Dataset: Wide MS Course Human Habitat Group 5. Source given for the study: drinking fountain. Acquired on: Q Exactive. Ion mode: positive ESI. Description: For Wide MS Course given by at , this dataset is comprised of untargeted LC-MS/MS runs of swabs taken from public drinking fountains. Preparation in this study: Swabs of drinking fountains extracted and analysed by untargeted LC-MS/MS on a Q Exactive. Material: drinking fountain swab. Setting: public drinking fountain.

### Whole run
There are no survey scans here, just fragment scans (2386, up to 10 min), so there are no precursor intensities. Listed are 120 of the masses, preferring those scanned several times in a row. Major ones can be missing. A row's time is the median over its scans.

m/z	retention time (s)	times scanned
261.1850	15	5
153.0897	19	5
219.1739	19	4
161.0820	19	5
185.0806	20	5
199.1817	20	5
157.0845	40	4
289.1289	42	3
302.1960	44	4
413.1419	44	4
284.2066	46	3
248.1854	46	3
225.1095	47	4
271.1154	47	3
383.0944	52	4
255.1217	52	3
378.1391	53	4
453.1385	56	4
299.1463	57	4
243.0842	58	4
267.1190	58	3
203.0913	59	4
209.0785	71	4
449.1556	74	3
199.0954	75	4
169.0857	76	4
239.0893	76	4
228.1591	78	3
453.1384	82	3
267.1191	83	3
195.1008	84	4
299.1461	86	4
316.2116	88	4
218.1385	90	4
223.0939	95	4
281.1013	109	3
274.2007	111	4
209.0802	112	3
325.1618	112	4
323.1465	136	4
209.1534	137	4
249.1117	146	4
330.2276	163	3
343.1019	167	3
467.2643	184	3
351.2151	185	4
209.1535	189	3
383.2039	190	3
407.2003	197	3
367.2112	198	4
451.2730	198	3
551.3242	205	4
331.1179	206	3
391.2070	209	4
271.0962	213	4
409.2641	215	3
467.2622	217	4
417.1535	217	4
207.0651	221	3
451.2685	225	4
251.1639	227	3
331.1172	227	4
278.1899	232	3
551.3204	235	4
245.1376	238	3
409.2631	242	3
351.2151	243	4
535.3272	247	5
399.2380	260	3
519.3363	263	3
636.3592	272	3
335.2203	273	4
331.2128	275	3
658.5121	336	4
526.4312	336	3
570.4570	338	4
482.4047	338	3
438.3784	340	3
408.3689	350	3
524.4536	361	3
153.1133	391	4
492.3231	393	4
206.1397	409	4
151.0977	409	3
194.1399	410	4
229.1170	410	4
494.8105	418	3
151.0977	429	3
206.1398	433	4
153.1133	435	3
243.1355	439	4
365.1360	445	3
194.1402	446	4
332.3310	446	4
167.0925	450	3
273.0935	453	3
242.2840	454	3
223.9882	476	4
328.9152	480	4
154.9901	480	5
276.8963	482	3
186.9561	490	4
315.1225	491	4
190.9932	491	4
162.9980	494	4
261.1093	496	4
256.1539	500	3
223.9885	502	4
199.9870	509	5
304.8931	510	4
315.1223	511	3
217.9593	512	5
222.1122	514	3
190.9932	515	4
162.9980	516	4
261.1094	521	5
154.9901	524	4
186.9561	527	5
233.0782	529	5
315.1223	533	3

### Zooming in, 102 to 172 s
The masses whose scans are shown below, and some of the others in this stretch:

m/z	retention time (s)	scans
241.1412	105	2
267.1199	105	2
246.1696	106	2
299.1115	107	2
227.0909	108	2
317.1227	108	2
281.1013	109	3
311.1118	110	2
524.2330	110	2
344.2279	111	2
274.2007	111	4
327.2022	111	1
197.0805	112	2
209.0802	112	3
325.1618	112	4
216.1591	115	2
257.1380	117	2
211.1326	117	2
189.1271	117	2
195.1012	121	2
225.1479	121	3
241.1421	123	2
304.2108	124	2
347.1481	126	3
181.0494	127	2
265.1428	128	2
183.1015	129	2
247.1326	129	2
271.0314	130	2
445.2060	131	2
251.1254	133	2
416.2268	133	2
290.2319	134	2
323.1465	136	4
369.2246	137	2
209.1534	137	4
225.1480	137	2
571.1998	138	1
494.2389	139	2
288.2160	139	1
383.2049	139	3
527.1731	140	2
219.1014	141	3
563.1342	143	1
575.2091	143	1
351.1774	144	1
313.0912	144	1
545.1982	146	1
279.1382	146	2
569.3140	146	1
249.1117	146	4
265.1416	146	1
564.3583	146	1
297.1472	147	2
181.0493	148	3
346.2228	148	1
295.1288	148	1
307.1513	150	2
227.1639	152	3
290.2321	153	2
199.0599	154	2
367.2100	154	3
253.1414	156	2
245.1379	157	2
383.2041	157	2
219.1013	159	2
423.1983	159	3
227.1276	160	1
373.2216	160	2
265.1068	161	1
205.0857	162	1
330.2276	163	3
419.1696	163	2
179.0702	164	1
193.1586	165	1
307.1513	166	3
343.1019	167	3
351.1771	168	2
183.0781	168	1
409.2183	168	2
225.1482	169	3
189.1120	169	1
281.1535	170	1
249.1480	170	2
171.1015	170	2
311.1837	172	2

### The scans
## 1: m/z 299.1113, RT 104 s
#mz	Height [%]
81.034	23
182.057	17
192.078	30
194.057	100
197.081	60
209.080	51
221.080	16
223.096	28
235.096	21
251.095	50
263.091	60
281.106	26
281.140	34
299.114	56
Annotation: Ion formula C14H19O7+; adduct and structure open.

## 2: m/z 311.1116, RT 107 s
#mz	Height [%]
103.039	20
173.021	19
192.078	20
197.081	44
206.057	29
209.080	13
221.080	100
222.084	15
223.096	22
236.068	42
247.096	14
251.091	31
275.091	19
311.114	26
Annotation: Peaks explained: 251.091 C13H15O5+, 223.096 C12H15O4+, 221.080 C12H13O4+, 197.081 C10H13O4+. Ion formula C15H19O7+; adduct and structure open.

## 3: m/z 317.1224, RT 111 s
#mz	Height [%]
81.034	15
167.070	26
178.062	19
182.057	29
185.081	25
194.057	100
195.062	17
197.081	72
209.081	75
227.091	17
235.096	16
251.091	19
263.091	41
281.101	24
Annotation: C14H21O8+; most likely C14H20O8 as [M+H]+. No structure assigned.

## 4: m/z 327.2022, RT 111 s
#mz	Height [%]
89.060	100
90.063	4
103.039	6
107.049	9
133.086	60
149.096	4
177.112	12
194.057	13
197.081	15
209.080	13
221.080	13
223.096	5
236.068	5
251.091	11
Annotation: [M+H]+ of C14H30O8, probably heptaethylene glycol, OCCOCCOCCOCCOCCOCCOCCO. Class: Organooxygen compounds. A better scan would help confirm this.
Possible structures for C14H30O8 [M+H]+ (probability): heptaethylene glycol, OCCOCCOCCOCCOCCOCCOCCO, p=0.82 | not listed, p=0.18

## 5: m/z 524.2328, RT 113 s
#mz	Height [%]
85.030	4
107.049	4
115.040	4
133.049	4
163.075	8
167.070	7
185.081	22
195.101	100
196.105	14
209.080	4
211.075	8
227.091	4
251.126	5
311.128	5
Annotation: Fragments: 195.101 C11H15O3+, 185.081 C9H13O4+. C22H38NO13+; most likely C22H34O13 as [M+NH4]+. No structure assigned.

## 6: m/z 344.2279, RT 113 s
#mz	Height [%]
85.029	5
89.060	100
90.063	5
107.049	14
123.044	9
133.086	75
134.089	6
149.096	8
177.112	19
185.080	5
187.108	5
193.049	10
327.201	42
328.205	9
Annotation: Comes out with scan 4, and together they fit one molecule, C14H30O8, as [M+H]+ there and [M+NH4]+ here. heptaethylene glycol, OCCOCCOCCOCCOCCOCCOCCO; C14H30O8, [M+NH4]+. No standard was run. Class: Organooxygen compounds.
Possible structures for C14H30O8 [M+NH4]+ (probability): heptaethylene glycol, OCCOCCOCCOCCOCCOCCOCCO, p=0.92 | not listed, p=0.08

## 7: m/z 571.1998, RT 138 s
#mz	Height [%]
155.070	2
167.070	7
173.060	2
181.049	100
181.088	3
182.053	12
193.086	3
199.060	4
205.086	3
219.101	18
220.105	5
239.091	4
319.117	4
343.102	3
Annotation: C26H35O14+; most likely C26H34O14 as [M+H]+. No structure assigned.

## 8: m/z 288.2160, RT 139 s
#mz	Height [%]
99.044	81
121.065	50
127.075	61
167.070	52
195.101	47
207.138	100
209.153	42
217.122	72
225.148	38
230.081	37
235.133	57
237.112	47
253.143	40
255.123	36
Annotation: Ion formula probably C15H30NO4+. A better scan would help confirm this.

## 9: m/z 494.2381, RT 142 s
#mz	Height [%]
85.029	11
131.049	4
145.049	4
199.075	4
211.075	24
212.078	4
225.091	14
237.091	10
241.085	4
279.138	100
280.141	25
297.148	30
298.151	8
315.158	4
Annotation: C25H36NO9+; most likely C25H32O9 as [M+NH4]+. No structure assigned.

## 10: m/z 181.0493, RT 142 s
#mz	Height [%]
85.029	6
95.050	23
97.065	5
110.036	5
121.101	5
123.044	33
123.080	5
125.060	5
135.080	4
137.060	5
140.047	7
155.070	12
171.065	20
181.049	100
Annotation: Fragment formulas: 123.044 C7H7O2+, 95.050 C6H7O+. Likely Syringic acid, COc1cc(C(=O)O)cc(OC)c1O or a close isomer (C9H10O5, [M+H-H2O]+).
Possible structures for C9H10O5 [M+H-H2O]+ (probability): Syringic acid, COc1cc(C(=O)O)cc(OC)c1O, p=0.41 | not listed, p=0.59

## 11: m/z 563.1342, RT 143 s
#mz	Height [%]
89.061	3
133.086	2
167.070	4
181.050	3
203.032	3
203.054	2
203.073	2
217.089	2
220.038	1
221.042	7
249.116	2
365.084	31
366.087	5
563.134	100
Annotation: Tentatively COc1cc(C(=O)OCC2OC(Oc3c(OC)cc(C(=O)O)cc3OC)C(O)C(O)C2O)cc(OC)c1O or a related isomer (C24H28O14, [M+Na]+).
Possible structures for C24H28O14 [M+Na]+ (probability): COc1cc(C(=O)OCC2OC(Oc3c(OC)cc(C(=O)O)cc3OC)C(O)C(O)C2O)cc(OC)c1O, p=0.38 | COc1cc(C(=O)OCC2OC(OC(=O)c3cc(OC)c(O)c(OC)c3)C(O)C(O)C2O)cc(OC)c1O, p=0.21 | not listed, p=0.41

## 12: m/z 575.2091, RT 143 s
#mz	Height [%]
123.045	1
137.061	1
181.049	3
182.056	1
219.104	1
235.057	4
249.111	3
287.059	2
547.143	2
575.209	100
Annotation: C27H36NaO12+; most likely C27H36O12 as [M+Na]+. No structure assigned. A better scan would help confirm this.
Possible structures for C27H36O12 [M+Na]+ (probability): Lyoniside, COc1cc(C2c3c(cc(OC)c(O)c3OC)CC(CO)C2COC2OCC(O)C(O)C2O)cc(OC)c1O, p=0.08 | COc1cc(C2c3c(cc(OC)c(O)c3OC)CC(CO)C2COC2OC(CO)C(O)C(O)C2O)ccc1O, p=0.03 | not listed, p=0.89

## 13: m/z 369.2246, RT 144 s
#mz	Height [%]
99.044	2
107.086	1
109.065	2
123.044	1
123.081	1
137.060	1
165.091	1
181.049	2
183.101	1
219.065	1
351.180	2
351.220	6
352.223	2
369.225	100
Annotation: Ion formula probably C18H34NaO6+. A better scan would help confirm this.

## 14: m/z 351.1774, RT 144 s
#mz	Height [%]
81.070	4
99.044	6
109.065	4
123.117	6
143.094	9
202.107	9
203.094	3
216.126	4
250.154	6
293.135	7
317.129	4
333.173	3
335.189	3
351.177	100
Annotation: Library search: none. No confident formula. By mass alone: 123.117 C9H15+, 109.065 C7H9O+, 99.044 C5H7O2+, 81.070 C6H9+.

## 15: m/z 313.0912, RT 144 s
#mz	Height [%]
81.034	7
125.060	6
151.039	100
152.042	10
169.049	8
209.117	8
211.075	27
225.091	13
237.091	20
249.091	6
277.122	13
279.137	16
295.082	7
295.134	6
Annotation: Fragments: 295.082 C14H15O7+, 169.049 C8H9O4+, 151.039 C8H7O3+, 81.034 C5H5O+. Ion formula probably C14H17O8+. Much of the strong signal is not assigned to this ion.

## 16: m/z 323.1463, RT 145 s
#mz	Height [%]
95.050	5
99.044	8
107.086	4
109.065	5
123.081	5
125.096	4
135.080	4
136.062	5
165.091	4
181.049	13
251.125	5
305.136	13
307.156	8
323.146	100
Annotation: C15H24NaO6+; most likely C15H24O6 as [M+Na]+. No structure assigned. A better scan would help confirm this.

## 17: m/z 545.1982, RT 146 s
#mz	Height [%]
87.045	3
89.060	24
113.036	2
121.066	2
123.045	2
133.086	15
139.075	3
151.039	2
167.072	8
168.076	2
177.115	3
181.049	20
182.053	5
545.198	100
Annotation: Fragments: 181.049 C9H9O4+, 151.039 C8H7O3+, 139.075 C8H11O2+, 133.086 C6H13O3+, 89.060 C4H9O2+, 87.045 C4H7O2+. Ion formula probably C26H34NaO11+.

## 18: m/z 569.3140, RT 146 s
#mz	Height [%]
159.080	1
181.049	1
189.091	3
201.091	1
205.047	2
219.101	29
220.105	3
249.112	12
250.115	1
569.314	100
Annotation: [M+Na]+ of C24H50O13, probably dodecaethylene glycol, OCCOCCOCCOCCOCCOCCOCCOCCOCCOCCOCCOCCO. Class: Organooxygen compounds. This ion alone may not settle the call.

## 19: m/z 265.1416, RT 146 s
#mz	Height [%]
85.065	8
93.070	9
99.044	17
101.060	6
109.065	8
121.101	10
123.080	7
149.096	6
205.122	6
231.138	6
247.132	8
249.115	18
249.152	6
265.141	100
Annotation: Ion formula probably C13H22NaO4+. This ion alone may not settle the call.

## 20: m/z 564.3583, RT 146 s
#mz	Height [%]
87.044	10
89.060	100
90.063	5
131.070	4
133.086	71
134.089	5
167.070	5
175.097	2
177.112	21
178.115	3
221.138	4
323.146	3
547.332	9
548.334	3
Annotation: Elutes with scan 18, and together they fit one molecule, C24H50O13, as [M+Na]+ there and [M+NH4]+ here. Fragment formulas: 177.112 C8H17O4+, 133.086 C6H13O3+, 89.060 C4H9O2+, 87.044 C4H7O2+. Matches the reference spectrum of dodecaethylene glycol. Formula C24H50O13, ion [M+NH4]+, structure OCCOCCOCCOCCOCCOCCOCCOCCOCCOCCOCCOCCO. Belongs to Organic oxygen compounds > Organooxygen compounds.

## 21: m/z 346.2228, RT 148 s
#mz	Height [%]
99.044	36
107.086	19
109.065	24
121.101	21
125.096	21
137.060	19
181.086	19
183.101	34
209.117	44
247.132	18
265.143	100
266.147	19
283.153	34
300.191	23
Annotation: Ion formula probably C17H32NO6+. The call may need more than this one scan.

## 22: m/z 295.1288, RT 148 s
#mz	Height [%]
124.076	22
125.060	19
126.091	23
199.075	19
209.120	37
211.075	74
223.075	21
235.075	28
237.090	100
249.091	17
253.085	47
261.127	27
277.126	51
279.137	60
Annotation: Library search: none. No confident formula. By mass alone: 126.091 C7H12NO+, 125.060 C7H9O2+, 124.076 C7H10NO+.

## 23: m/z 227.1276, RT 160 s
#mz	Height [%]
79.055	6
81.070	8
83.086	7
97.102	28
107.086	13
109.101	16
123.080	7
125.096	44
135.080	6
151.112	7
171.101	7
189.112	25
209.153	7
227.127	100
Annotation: Assigned ions: 189.112 C9H17O4+, 97.102 C7H13+. Ion formula C12H19O4+; adduct and structure open.

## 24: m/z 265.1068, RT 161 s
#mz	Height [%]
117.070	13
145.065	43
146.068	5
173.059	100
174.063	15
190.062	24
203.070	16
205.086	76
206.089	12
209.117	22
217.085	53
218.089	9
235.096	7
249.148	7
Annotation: Ion formula C14H17O5+; adduct and structure open.

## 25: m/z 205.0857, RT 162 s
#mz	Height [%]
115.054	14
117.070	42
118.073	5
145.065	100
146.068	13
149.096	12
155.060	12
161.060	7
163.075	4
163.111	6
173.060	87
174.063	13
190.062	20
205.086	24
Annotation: Level 3: related to the [M+H-H2O]+ ion of Sinapyl alcohol, COc1cc(C=CCO)cc(OC)c1O, with +C (+12.0000 Da). That gives C12H13O3+. The link is tentative.

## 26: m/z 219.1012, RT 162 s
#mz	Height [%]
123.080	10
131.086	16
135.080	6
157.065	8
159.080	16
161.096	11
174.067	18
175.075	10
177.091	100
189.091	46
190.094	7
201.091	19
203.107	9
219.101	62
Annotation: Fragment formulas: 201.091 C13H13O2+, 189.091 C12H13O2+, 177.091 C11H13O2+, 131.086 C10H11+. Ion formula C13H15O3+; adduct and structure open.

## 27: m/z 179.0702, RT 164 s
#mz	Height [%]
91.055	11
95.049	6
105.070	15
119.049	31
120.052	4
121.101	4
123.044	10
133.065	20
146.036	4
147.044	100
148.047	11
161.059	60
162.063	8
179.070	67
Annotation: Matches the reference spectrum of Coniferyl aldehyde. Formula C10H10O3, ion [M+H]+, structure COc1cc(C=CC=O)ccc1O. Belongs to Phenols.

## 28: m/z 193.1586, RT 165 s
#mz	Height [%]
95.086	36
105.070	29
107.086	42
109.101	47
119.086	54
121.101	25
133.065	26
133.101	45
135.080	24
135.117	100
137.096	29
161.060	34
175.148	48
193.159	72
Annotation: Ion formula C13H21O+; adduct and structure open.

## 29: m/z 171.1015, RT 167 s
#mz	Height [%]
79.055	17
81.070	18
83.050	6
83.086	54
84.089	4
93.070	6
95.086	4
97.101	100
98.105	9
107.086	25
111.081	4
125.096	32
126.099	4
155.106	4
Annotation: Ion formula C9H15O3+; adduct and structure open.

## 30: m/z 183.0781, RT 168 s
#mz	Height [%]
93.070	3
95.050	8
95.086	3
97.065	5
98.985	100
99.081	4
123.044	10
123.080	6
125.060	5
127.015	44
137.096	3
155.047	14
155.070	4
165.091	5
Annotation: Triethyl phosphate, CCOP(=O)(OCC)OCC; C6H15O4P, [M+H]+. No standard was run. Class: Organic phosphoric acids and derivatives.
Possible structures for C6H15O4P [M+H]+ (probability): Triethyl phosphate, CCOP(=O)(OCC)OCC, p=0.94 | not listed, p=0.06

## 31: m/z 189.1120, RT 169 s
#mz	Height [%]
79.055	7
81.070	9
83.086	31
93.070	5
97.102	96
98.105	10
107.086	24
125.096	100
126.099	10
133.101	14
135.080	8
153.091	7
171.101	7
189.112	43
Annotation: Peaks explained: 107.086 C8H11+, 97.102 C7H13+, 83.086 C6H11+. C9H17O4+; most likely C9H16O4 as [M+H]+. No structure assigned. Class: Fatty Acyls.
Possible structures for C9H16O4 [M+H]+ (probability): Azelaic acid, O=C(O)CCCCCCCC(=O)O, p=0.50 | 3-ethylheptanedioic acid, CCC(CCCC(=O)O)CC(=O)O, p=0.03 | 3,4-dimethylheptanedioic acid, CC(CCC(=O)O)C(C)CC(=O)O, p=0.03 | not listed, p=0.44

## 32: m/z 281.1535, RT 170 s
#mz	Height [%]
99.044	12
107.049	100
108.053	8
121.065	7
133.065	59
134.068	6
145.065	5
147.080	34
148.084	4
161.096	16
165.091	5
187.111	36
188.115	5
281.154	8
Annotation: Ion formula C19H21O2+; adduct and structure open.

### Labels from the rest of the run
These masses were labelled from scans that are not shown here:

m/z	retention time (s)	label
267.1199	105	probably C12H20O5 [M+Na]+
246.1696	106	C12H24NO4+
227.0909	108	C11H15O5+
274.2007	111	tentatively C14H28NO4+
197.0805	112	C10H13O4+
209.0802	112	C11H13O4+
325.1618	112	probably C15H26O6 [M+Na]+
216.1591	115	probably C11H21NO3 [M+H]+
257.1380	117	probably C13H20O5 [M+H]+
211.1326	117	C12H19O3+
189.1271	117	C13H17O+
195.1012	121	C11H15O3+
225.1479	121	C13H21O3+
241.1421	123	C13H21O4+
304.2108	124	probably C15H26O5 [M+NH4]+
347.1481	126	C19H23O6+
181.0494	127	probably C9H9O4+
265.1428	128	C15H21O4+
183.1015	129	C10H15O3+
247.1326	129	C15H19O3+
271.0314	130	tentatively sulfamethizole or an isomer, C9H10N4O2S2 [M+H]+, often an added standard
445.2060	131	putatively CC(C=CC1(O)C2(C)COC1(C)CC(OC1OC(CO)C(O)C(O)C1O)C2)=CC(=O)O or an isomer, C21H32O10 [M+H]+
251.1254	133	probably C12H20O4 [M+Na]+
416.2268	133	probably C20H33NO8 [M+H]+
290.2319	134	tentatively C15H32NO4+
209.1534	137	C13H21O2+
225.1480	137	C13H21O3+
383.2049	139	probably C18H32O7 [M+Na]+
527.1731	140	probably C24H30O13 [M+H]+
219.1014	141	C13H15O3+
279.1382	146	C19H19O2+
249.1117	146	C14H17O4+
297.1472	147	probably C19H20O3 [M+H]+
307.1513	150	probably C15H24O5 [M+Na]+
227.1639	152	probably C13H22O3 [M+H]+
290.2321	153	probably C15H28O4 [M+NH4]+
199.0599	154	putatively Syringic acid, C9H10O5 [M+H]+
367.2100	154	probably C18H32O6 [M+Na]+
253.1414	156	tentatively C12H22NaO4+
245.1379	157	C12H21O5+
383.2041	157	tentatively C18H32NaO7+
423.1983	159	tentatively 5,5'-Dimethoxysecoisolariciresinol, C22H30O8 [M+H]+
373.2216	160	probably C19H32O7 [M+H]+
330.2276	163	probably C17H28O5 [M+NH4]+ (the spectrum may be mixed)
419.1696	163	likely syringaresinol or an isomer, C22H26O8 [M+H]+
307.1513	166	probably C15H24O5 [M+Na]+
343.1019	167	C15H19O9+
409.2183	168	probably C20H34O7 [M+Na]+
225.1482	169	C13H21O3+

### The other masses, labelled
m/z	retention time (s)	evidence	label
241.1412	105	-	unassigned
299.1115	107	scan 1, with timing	probably [M+H-H2O]+ of the molecule that gives 317.1227 (C14H20O8)
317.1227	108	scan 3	probably C14H20O8 [M+H]+
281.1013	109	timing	probably [M+H-2H2O]+ of the molecule that gives 317.1227 (C14H20O8)
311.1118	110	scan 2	C15H19O7+
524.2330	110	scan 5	probably C22H34O13 [M+NH4]+
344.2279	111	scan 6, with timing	probably [M+NH4]+ of the molecule that gives 327.2022 (likely heptaethylene glycol), usually a lab contaminant
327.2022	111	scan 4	likely heptaethylene glycol, C14H30O8 [M+H]+, usually a lab contaminant
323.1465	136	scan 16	probably C15H24O6 [M+Na]+
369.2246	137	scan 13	tentatively C18H34NaO6+
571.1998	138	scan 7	probably C26H34O14 [M+H]+
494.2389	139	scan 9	probably C25H32O9 [M+NH4]+
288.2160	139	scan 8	tentatively C15H30NO4+
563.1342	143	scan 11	tentatively COc1cc(C(=O)OCC2OC(Oc3c(OC)cc(C(=O)O)cc3OC)C(O)C(O)C2O)cc(OC)c1O or an isomer, C24H28O14 [M+Na]+
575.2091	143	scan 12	probably C27H36O12 [M+Na]+
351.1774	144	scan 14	unassigned
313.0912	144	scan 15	tentatively C14H17O8+ (the spectrum may be mixed)
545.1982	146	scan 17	tentatively C26H34NaO11+
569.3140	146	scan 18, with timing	probably [M+Na]+ of the molecule that gives 564.3583 (putatively dodecaethylene glycol), usually a lab contaminant
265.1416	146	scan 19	tentatively C13H22NaO4+
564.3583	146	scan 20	putatively dodecaethylene glycol, C24H50O13 [M+NH4]+, usually a lab contaminant
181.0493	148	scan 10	likely Syringic acid or an isomer, C9H10O5 [M+H-H2O]+
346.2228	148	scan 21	tentatively C17H32NO6+
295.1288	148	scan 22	unassigned
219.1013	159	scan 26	C13H15O3+
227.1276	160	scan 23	C12H19O4+
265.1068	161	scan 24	C14H17O5+
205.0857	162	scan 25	C12H13O3+
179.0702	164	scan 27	putatively Coniferyl aldehyde, C10H10O3 [M+H]+
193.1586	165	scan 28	C13H21O+
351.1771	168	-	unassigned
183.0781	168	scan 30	Triethyl phosphate, C6H15O4P [M+H]+, usually a lab contaminant
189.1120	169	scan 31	probably C9H16O4 [M+H]+
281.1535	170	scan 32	C19H21O2+
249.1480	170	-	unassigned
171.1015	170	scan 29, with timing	probably [M+H-H2O]+ of the molecule that gives 189.1120 (C9H16O4)
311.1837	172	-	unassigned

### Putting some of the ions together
- At 108 s, 3 masses probably come from one molecule, C14H20O8: 317.1227 [M+H]+, 299.1115 [M+H-H2O]+ and 281.1013 [M+H-2H2O]+.
- At 111 s, 2 masses probably come from one molecule, likely heptaethylene glycol (C14H30O8), usually a lab contaminant: 327.2022 [M+H]+ and 344.2279 [M+NH4]+.
- At 146 s, 2 masses probably come from one molecule, putatively dodecaethylene glycol (C24H50O13), usually a lab contaminant: 564.3583 [M+NH4]+ and 569.3140 [M+Na]+.
- At 169 s, 2 masses probably come from one molecule, C9H16O4: 189.1120 [M+H]+ and 171.1015 [M+H-H2O]+.